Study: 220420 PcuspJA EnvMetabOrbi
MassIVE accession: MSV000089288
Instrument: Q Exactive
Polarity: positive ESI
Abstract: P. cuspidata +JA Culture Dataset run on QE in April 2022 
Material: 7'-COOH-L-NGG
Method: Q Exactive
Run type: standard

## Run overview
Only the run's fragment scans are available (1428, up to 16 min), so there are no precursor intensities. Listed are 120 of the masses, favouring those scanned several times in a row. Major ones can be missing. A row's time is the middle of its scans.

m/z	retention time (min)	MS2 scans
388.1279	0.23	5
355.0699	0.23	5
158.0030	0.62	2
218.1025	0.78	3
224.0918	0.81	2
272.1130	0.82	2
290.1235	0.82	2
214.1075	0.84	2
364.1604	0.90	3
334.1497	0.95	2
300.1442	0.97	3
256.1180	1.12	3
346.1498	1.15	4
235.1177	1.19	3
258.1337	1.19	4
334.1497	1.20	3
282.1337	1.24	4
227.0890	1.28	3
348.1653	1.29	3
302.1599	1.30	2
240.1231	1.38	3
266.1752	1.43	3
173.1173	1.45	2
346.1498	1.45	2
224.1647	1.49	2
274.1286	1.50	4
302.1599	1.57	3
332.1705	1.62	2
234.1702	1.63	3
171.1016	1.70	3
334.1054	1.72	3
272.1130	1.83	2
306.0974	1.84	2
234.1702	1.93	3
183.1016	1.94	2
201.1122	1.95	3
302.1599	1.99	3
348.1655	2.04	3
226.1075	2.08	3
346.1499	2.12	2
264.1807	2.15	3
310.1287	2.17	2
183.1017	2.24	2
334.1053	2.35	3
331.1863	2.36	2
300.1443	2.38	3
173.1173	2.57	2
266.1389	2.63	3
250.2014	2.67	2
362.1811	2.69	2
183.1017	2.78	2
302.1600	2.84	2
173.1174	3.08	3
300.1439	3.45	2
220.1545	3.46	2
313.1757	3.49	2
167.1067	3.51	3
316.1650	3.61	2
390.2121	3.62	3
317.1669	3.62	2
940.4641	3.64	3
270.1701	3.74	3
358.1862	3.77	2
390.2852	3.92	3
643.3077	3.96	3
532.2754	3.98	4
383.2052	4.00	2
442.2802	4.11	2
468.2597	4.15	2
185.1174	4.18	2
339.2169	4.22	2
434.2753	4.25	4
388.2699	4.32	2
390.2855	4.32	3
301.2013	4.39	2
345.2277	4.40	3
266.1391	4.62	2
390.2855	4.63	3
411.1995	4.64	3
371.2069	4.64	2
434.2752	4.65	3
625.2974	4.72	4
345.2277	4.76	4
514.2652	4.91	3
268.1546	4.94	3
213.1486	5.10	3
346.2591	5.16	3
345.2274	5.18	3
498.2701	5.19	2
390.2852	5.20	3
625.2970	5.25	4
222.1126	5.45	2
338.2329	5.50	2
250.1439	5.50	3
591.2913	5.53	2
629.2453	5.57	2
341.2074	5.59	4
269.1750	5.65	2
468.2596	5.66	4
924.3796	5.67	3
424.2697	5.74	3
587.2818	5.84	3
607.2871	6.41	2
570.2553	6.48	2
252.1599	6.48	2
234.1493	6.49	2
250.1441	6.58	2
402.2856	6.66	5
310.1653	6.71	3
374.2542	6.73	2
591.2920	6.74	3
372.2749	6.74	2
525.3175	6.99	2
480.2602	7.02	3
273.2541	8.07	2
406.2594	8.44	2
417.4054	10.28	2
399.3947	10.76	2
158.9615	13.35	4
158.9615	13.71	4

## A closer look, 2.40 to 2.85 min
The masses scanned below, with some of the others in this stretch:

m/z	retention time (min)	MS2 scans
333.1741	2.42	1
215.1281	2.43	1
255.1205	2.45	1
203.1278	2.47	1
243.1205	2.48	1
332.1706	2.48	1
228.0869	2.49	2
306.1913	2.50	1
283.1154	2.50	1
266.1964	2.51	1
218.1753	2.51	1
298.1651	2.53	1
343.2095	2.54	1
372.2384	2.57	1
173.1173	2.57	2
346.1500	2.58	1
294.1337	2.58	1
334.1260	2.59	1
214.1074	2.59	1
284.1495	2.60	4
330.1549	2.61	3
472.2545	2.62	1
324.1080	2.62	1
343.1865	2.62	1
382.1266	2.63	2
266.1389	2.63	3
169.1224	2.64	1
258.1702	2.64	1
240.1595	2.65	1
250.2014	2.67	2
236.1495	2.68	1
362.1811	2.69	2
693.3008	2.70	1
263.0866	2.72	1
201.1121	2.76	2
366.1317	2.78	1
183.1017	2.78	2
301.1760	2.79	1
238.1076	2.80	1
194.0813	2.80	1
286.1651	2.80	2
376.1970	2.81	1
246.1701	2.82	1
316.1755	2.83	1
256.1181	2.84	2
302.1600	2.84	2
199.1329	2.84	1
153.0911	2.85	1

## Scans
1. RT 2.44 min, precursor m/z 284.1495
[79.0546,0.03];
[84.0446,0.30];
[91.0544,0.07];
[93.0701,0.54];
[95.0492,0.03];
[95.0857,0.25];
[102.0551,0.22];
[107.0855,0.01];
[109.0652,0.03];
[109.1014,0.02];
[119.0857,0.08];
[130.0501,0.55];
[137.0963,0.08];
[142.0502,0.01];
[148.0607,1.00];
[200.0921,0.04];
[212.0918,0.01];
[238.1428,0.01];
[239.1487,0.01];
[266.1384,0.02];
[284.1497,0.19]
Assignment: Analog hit: a known compound | CC(=CCNC(CCC(=O)O)C(=O)O)CCC=C(C)C(=O)O | [M+H]+ | delta -30.0106 | -CH2O. (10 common, 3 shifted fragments) That gives C14H21NO5 ([M+H]+). The scaffold is a hypothesis.
Peak assignments:
  284.1497 precursor
  148.0607 C5H10NO4+
  130.0501 C5H8NO3+
  119.0857 C9H11+
  109.1014 C8H13+
  107.0855 C8H11+
  102.0551 C4H8NO2+
  95.0857 C7H11+
  95.0492 C6H7O+
  93.0701 C7H9+
  91.0544 C7H7+
  84.0446 C4H6NO+
  79.0546 C6H7+

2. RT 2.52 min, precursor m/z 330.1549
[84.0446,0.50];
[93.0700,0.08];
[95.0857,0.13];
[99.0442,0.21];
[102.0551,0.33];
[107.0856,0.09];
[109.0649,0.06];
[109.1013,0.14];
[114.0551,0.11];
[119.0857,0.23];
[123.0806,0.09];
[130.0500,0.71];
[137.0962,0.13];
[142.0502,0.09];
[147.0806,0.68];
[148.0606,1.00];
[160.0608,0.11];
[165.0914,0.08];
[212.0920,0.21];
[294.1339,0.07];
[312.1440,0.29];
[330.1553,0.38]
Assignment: The ion is C15H24NO7+. Class: Carboxylic acids and derivatives.
Peak assignments:
  330.1553 precursor
  312.1440 C15H22NO6+ loss of H2O
  294.1339 C15H20NO5+ loss of 2 H2O
  212.0920 C10H14NO4+
  165.0914 C10H13O2+
  160.0608 C6H10NO4+
  148.0606 C5H10NO4+
  147.0806 C10H11O+
  142.0502 C6H8NO3+
  130.0500 C5H8NO3+
  123.0806 C8H11O+
  119.0857 C9H11+
  114.0551 C5H8NO2+
  109.1013 C8H13+
  109.0649 C7H9O+
  107.0856 C8H11+
  102.0551 C4H8NO2+
  99.0442 C5H7O2+
  95.0857 C7H11+
  93.0700 C7H9+
  84.0446 C4H6NO+

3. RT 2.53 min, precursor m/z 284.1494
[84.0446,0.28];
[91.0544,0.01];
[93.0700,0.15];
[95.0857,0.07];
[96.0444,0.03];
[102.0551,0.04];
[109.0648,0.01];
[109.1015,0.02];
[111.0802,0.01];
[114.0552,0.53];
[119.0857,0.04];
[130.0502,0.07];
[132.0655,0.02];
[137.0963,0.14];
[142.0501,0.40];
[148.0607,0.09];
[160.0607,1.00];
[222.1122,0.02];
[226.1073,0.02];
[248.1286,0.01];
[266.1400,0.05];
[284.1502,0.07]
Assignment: Likely formula C14H21NO5 ([M+H]+, ion C14H22NO5+).
Peak assignments:
  284.1502 precursor
  266.1400 C14H20NO4+ loss of H2O
  160.0607 C6H10NO4+
  148.0607 C5H10NO4+
  142.0501 C6H8NO3+
  130.0502 C5H8NO3+
  119.0857 C9H11+
  114.0552 C5H8NO2+
  102.0551 C4H8NO2+
  95.0857 C7H11+
  93.0700 C7H9+
  84.0446 C4H6NO+

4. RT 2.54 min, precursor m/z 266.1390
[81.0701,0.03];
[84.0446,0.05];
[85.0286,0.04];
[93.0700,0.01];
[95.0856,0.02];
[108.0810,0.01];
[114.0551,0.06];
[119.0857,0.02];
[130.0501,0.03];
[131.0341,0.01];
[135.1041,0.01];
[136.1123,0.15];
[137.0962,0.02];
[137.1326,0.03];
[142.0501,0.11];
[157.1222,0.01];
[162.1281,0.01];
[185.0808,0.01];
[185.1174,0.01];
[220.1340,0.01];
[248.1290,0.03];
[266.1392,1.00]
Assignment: The ion is C14H20NO4+. Class: Carboxylic acids and derivatives.
Peak assignments:
  266.1392 precursor
  248.1290 C14H18NO3+ loss of H2O
  220.1340 C13H18NO2+ loss of CH2O2
  185.1174 C10H17O3+ loss of C4H3NO
  185.0808 C9H13O4+ loss of C5H7N
  162.1281 C11H16N+
  157.1222 C9H17O2+
  142.0501 C6H8NO3+
  137.1326 C10H17+
  136.1123 C9H14N+
  131.0341 C5H7O4+
  130.0501 C5H8NO3+
  119.0857 C9H11+
  114.0551 C5H8NO2+
  108.0810 C7H10N+
  95.0856 C7H11+
  93.0700 C7H9+
  85.0286 C4H5O2+
  84.0446 C4H6NO+
  81.0701 C6H9+

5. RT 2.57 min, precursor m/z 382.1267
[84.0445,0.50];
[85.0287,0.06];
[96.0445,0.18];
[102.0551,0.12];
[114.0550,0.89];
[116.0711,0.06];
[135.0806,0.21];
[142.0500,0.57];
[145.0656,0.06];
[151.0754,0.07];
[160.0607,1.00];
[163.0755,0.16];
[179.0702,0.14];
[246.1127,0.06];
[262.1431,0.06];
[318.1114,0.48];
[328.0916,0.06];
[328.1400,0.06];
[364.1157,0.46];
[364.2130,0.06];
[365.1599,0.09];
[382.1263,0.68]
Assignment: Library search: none. Tentative formulas, best first: C19H21NNaO6+ 0.37; C14H25NO9P+ 0.30; C19H19F3NO4+ 0.21. Precursor loses H2O to 364.1157, CH2O2 + H2O to 318.1114. Fragments with one fitting formula: 160.0607 C6H10NO4+, 142.0500 C6H8NO3+, 135.0806 C9H11O+, 116.0711 C5H10NO2+, 114.0550 C5H8NO2+, 102.0551 C4H8NO2+, 96.0445 C5H6NO+, 85.0287 C4H5O2+, 84.0445 C4H6NO+.

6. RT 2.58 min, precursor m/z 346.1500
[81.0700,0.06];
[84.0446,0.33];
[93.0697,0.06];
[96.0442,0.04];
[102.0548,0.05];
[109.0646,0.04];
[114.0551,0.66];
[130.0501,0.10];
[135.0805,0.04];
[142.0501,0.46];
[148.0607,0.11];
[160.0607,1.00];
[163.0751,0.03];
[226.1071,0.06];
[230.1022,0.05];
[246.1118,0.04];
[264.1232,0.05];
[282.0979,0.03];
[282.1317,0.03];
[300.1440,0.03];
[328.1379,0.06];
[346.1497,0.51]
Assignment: The ion is C15H24NO8+. Class: Carboxylic acids and derivatives.
Peak assignments:
  346.1497 precursor
  264.1232 C14H18NO4+
  230.1022 C10H16NO5+
  226.1071 C11H16NO4+
  160.0607 C6H10NO4+
  148.0607 C5H10NO4+
  142.0501 C6H8NO3+
  130.0501 C5H8NO3+
  114.0551 C5H8NO2+
  109.0646 C7H9O+
  102.0548 C4H8NO2+
  93.0697 C7H9+
  84.0446 C4H6NO+
  81.0700 C6H9+

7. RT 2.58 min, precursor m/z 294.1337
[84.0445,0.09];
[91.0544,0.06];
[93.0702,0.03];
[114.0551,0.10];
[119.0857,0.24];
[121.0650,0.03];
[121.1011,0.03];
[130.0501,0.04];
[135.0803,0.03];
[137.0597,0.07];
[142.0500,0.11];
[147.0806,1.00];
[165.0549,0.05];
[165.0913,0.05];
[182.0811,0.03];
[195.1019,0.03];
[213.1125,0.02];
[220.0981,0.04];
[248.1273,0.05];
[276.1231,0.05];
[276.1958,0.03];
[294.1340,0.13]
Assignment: The ion is C15H20NO5+. Class: Carboxylic acids and derivatives.
Peak assignments:
  294.1340 precursor
  276.1231 C15H18NO4+ loss of H2O
  165.0913 C10H13O2+
  165.0549 C9H9O3+
  147.0806 C10H11O+
  142.0500 C6H8NO3+
  137.0597 C8H9O2+
  119.0857 C9H11+
  114.0551 C5H8NO2+
  91.0544 C7H7+
  84.0445 C4H6NO+

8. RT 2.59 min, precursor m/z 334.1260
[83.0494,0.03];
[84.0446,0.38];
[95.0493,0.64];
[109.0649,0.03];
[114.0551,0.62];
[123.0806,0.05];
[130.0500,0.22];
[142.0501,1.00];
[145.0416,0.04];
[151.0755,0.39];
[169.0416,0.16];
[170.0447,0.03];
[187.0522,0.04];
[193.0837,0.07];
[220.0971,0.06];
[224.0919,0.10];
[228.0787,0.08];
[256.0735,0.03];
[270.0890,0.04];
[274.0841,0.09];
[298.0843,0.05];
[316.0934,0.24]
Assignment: Likely formula C15H21NO6 ([M+Na]+, ion C15H21NNaO6+). Another ion of the same compound would help confirm this.
Peak assignments:
  224.0919 C11H14NO4+
  220.0971 C12H14NO3+
  193.0837 C9H14NaO3+
  151.0755 C9H11O2+
  142.0501 C6H8NO3+
  130.0500 C5H8NO3+
  123.0806 C8H11O+
  114.0551 C5H8NO2+
  95.0493 C6H7O+
  84.0446 C4H6NO+

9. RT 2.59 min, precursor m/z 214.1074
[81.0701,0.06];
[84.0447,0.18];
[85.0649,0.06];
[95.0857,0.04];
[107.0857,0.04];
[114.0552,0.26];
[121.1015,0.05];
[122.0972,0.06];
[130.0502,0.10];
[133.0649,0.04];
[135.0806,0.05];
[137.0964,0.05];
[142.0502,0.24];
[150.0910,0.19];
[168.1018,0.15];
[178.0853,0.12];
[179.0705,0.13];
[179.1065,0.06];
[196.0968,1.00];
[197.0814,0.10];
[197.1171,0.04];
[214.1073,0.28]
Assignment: Likely formula C10H15NO4 ([M+H]+, ion C10H16NO4+). Class: Carboxylic acids and derivatives.
Peak assignments:
  214.1073 precursor
  197.0814 C10H13O4+ loss of NH3
  196.0968 C10H14NO3+ loss of H2O
  179.0705 C10H11O3+ loss of H2O + NH3
  168.1018 C9H14NO2+ loss of CH2O2
  150.0910 C9H12NO+ loss of CH2O2 + H2O
  142.0502 C6H8NO3+ loss of C4H8O
  135.0806 C9H11O+ loss of CH5NO3
  133.0649 C9H9O+
  130.0502 C5H8NO3+ loss of C5H8O
  122.0972 C8H12N+ loss of C2H4O4
  114.0552 C5H8NO2+
  107.0857 C8H11+
  85.0649 C5H9O+
  84.0447 C4H6NO+
  81.0701 C6H9+

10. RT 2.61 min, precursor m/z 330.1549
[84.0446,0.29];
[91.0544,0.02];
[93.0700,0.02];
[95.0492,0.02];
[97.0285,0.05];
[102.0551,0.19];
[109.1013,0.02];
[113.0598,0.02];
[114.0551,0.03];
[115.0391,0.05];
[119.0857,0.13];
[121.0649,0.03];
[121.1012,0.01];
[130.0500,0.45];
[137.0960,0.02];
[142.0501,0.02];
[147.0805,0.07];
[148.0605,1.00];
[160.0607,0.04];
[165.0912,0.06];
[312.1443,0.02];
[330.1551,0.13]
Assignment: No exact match. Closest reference: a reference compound, CC(=CCNC(CCC(=O)O)C(=O)O)CCC=C(C)C(=O)O ([M+H]+ 314.1598), shifted by +15.9949 (+O). (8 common, 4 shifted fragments) Formula C15H23NO7, [M+H]+. The scaffold is a hypothesis.
Peak assignments:
  330.1551 precursor
  165.0912 C10H13O2+
  148.0605 C5H10NO4+
  147.0805 C10H11O+
  130.0500 C5H8NO3+
  121.0649 C8H9O+
  102.0551 C4H8NO2+
  95.0492 C6H7O+
  93.0700 C7H9+
  91.0544 C7H7+
  84.0446 C4H6NO+

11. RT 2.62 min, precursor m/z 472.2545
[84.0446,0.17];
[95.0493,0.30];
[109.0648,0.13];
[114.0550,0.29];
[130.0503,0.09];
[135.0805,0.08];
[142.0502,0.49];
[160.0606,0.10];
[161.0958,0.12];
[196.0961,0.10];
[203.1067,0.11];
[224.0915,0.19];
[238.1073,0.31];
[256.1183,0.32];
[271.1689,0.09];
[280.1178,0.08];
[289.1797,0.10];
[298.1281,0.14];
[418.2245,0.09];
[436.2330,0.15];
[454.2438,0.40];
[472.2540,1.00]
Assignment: Best ion formula, uncertain: C23H38NO9+.
Peak assignments:
  472.2540 precursor
  454.2438 C23H36NO8+ loss of H2O
  436.2330 C23H34NO7+ loss of 2 H2O
  298.1281 C14H20NO6+
  289.1797 C18H25O3+
  280.1178 C14H18NO5+
  256.1183 C12H18NO5+
  238.1073 C12H16NO4+
  224.0915 C11H14NO4+
  203.1067 C13H15O2+
  196.0961 C10H14NO3+
  161.0958 C11H13O+
  160.0606 C6H10NO4+
  142.0502 C6H8NO3+
  135.0805 C9H11O+
  130.0503 C5H8NO3+
  114.0550 C5H8NO2+
  109.0648 C7H9O+
  95.0493 C6H7O+
  84.0446 C4H6NO+

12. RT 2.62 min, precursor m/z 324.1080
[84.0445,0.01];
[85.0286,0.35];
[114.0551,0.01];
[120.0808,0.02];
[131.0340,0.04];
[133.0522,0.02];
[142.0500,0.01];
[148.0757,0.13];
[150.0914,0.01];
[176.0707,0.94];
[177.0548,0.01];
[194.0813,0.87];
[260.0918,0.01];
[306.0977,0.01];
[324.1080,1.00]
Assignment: The ion is C15H18NO7+.
Peak assignments:
  324.1080 precursor
  194.0813 C10H12NO3+
  176.0707 C10H10NO2+
  148.0757 C9H10NO+
  131.0340 C5H7O4+
  85.0286 C4H5O2+

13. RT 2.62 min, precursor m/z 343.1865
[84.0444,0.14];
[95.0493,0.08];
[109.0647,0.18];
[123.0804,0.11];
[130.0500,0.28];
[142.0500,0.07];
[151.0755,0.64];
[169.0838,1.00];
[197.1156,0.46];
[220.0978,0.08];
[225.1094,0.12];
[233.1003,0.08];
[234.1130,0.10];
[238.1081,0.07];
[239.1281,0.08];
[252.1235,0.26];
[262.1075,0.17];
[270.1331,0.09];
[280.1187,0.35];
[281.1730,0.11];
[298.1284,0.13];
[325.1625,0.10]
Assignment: Best ion formula, uncertain: C16H27N2O6+.
Peak assignments:
  298.1284 C14H20NO6+ loss of C2H7N
  280.1187 C14H18NO5+
  270.1331 C13H20NO5+ loss of C3H7NO
  262.1075 C14H16NO4+
  252.1235 C13H18NO4+ loss of C3H9NO2
  239.1281 C13H19O4+
  238.1081 C12H16NO4+
  234.1130 C13H16NO3+
  225.1094 C7H17N2O6+
  151.0755 C9H11O2+
  142.0500 C6H8NO3+
  130.0500 C5H8NO3+
  123.0804 C8H11O+
  109.0647 C7H9O+
  95.0493 C6H7O+
  84.0444 C4H6NO+

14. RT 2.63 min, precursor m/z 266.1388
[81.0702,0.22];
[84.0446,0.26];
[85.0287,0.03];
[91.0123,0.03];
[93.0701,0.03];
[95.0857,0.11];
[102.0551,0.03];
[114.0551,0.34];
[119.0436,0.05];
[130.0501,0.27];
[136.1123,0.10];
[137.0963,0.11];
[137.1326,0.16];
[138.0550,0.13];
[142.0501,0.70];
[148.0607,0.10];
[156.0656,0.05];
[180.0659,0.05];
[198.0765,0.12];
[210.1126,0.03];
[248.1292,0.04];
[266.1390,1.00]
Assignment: The ion is C14H20NO4+. Class: Carboxylic acids and derivatives.
Peak assignments:
  266.1390 precursor
  248.1292 C14H18NO3+ loss of H2O
  210.1126 C11H16NO3+ loss of C3H4O
  198.0765 C9H12NO4+ loss of C5H8
  180.0659 C9H10NO3+ loss of C5H10O
  156.0656 C7H10NO3+
  148.0607 C5H10NO4+
  142.0501 C6H8NO3+
  138.0550 C7H8NO2+
  137.1326 C10H17+
  136.1123 C9H14N+
  130.0501 C5H8NO3+
  114.0551 C5H8NO2+
  102.0551 C4H8NO2+
  95.0857 C7H11+
  93.0701 C7H9+
  85.0287 C4H5O2+
  84.0446 C4H6NO+
  81.0702 C6H9+

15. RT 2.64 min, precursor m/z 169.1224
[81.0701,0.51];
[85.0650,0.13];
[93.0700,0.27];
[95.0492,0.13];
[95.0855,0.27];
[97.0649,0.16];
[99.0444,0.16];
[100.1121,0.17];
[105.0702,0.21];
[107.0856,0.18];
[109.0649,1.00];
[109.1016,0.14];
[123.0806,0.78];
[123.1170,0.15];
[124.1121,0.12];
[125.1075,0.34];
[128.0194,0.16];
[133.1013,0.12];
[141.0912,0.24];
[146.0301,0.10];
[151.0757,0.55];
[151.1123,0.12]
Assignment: The ion is C10H17O2+.
Peak assignments:
  151.1123 C10H15O+ loss of H2O
  141.0912 C8H13O2+ loss of C2H4
  133.1013 C10H13+ loss of 2 H2O
  123.1170 C9H15+ loss of CH2O2
  123.0806 C8H11O+ loss of C2H6O
  109.1016 C8H13+ loss of C2H4O2
  109.0649 C7H9O+ loss of C3H8O
  107.0856 C8H11+ loss of C2H6O2
  105.0702 C8H9+
  99.0444 C5H7O2+ loss of C5H10
  97.0649 C6H9O+ loss of C4H8O
  95.0855 C7H11+ loss of C3H6O2
  95.0492 C6H7O+ loss of C4H10O
  93.0700 C7H9+ loss of C3H8O2
  85.0650 C5H9O+ loss of C5H8O
  81.0701 C6H9+ loss of C4H8O2

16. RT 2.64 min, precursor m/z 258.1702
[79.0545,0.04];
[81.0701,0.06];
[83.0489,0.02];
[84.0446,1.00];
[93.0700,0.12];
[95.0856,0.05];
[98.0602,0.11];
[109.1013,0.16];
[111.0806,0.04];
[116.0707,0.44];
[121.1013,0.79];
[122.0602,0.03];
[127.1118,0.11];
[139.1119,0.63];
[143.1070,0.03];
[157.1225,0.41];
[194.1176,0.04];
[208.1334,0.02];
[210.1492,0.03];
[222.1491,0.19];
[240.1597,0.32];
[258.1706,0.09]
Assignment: The ion is C13H24NO4+.
Peak assignments:
  258.1706 precursor
  240.1597 C13H22NO3+ loss of H2O
  222.1491 C13H20NO2+ loss of 2 H2O
  157.1225 C9H17O2+
  139.1119 C9H15O+
  127.1118 C8H15O+
  116.0707 C5H10NO2+
  111.0806 C7H11O+
  109.1013 C8H13+
  98.0602 C5H8NO+
  95.0856 C7H11+
  93.0700 C7H9+
  84.0446 C4H6NO+
  81.0701 C6H9+

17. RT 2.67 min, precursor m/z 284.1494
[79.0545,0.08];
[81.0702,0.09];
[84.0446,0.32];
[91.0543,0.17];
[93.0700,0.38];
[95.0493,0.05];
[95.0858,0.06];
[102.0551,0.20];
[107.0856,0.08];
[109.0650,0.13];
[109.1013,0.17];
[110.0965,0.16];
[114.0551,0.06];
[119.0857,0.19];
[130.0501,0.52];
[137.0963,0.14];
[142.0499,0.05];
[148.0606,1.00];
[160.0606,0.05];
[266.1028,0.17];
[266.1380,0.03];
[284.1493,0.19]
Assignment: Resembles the [M+H]+ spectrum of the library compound (CC(=CCNC(CCC(=O)O)C(=O)O)CCC=C(C)C(=O)O, m/z 314.1598); the precursor differs by -CH2O. 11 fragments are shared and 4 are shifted. Formula C14H21NO5, [M+H]+. The formula is firmer than the structure.
Peak assignments:
  284.1493 precursor
  148.0606 C5H10NO4+
  130.0501 C5H8NO3+
  119.0857 C9H11+
  109.1013 C8H13+
  107.0856 C8H11+
  102.0551 C4H8NO2+
  95.0858 C7H11+
  95.0493 C6H7O+
  93.0700 C7H9+
  91.0543 C7H7+
  84.0446 C4H6NO+
  81.0702 C6H9+
  79.0545 C6H7+

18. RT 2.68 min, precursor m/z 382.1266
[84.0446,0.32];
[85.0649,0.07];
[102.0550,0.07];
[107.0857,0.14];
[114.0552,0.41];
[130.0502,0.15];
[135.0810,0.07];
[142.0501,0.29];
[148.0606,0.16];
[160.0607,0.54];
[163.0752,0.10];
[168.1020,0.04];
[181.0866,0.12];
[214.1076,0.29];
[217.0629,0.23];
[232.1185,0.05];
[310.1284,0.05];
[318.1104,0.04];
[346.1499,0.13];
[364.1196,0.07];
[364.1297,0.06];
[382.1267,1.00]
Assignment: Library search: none. Tentative formulas, best first: C14H25NO9P+ 0.54; C19H21NNaO6+ 0.38. Top candidate: [M+H]+ of C14H24NO9P. Assuming C14H25NO9P+: fragments: 318.1104 C13H21NO6P+, 232.1185 C10H18NO5+, 217.0629 C9H14O4P+, 214.1076 C10H16NO4+, 181.0866 C10H13O3+, 168.1020 C9H14NO2+, 163.0752 C10H11O2+, 160.0607 C6H10NO4+, 148.0606 C5H10NO4+, 142.0501 C6H8NO3+, 135.0810 C9H11O+, 130.0502 C5H8NO3+, 114.0552 C5H8NO2+, 107.0857 C8H11+, 102.0550 C4H8NO2+, 85.0649 C5H9O+, 84.0446 C4H6NO+.

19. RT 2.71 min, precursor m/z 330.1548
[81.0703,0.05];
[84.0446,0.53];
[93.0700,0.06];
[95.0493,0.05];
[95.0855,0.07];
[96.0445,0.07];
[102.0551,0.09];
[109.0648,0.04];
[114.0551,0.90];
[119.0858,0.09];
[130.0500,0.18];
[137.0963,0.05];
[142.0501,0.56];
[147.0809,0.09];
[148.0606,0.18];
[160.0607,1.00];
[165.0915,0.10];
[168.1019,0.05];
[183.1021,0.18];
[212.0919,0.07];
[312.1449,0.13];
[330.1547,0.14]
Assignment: The ion is C15H24NO7+. Class: Carboxylic acids and derivatives.
Peak assignments:
  330.1547 precursor
  312.1449 C15H22NO6+ loss of H2O
  212.0919 C10H14NO4+
  183.1021 C10H15O3+
  168.1019 C9H14NO2+
  165.0915 C10H13O2+
  160.0607 C6H10NO4+
  148.0606 C5H10NO4+
  147.0809 C10H11O+
  142.0501 C6H8NO3+
  130.0500 C5H8NO3+
  119.0858 C9H11+
  114.0551 C5H8NO2+
  109.0648 C7H9O+
  102.0551 C4H8NO2+
  96.0445 C5H6NO+
  95.0855 C7H11+
  95.0493 C6H7O+
  93.0700 C7H9+
  84.0446 C4H6NO+
  81.0703 C6H9+

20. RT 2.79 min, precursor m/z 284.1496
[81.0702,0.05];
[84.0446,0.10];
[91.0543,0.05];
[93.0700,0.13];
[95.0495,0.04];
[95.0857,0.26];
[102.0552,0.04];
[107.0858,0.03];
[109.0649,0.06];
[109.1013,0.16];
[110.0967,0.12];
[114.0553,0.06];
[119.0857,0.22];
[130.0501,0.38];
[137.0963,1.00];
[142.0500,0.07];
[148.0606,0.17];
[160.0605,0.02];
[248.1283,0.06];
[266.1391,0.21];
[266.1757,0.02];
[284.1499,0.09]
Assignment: The ion is C14H22NO5+. Class: Carboxylic acids and derivatives.
Peak assignments:
  284.1499 precursor
  266.1391 C14H20NO4+ loss of H2O
  248.1283 C14H18NO3+ loss of 2 H2O
  148.0606 C5H10NO4+
  142.0500 C6H8NO3+
  130.0501 C5H8NO3+
  119.0857 C9H11+
  114.0553 C5H8NO2+
  110.0967 C7H12N+
  109.1013 C8H13+
  109.0649 C7H9O+
  95.0857 C7H11+
  93.0700 C7H9+
  91.0543 C7H7+
  84.0446 C4H6NO+
  81.0702 C6H9+

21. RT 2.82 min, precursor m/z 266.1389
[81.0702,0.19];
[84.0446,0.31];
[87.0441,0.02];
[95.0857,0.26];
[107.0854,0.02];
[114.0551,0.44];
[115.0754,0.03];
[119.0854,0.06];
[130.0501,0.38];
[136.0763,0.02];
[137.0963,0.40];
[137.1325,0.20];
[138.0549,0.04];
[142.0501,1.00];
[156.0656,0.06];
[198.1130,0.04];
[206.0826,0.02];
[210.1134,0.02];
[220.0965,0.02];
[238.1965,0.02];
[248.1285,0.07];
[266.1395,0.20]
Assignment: The ion is C14H20NO4+. Class: Carboxylic acids and derivatives.
Peak assignments:
  266.1395 precursor
  248.1285 C14H18NO3+ loss of H2O
  156.0656 C7H10NO3+
  142.0501 C6H8NO3+
  137.1325 C10H17+
  130.0501 C5H8NO3+
  119.0854 C9H11+
  114.0551 C5H8NO2+
  95.0857 C7H11+
  84.0446 C4H6NO+
  81.0702 C6H9+

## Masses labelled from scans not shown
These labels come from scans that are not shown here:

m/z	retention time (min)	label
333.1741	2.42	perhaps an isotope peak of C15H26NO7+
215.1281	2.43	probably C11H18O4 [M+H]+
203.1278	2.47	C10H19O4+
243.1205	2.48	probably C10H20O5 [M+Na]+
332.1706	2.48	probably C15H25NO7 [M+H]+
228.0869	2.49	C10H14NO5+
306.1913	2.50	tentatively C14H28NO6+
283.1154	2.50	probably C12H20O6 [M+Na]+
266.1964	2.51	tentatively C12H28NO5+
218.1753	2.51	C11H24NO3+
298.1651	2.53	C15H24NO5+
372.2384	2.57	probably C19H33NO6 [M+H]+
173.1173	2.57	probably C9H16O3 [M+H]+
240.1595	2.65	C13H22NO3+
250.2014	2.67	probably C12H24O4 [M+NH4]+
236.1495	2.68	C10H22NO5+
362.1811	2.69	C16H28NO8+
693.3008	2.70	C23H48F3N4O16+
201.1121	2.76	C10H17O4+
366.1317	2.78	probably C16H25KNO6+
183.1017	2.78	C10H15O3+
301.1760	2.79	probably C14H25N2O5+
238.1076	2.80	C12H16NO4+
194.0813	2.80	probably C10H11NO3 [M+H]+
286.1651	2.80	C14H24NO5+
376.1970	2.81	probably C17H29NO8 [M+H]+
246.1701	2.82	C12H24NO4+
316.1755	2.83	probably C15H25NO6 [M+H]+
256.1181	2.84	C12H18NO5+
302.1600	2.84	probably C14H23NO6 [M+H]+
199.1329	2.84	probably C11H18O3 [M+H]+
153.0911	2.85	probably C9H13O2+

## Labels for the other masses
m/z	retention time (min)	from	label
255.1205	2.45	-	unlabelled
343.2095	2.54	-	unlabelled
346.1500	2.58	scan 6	C15H24NO8+
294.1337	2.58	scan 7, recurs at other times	C15H20NO5+ (perhaps background, or a peak's tail)
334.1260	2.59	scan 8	probably C15H21NO6 [M+Na]+
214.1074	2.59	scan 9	probably C10H15NO4 [M+H]+
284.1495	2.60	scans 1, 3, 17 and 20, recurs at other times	probably C14H21NO5 [M+H]+ (perhaps background, or a peak's tail)
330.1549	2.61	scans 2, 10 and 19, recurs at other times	probably C15H23NO7 [M+H]+ (perhaps background, or a peak's tail)
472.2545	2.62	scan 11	tentatively C23H38NO9+
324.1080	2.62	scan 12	C15H18NO7+
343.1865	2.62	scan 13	tentatively C16H27N2O6+
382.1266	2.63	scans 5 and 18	unlabelled
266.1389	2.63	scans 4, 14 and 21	C14H20NO4+
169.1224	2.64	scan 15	C10H17O2+
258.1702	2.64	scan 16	C13H24NO4+
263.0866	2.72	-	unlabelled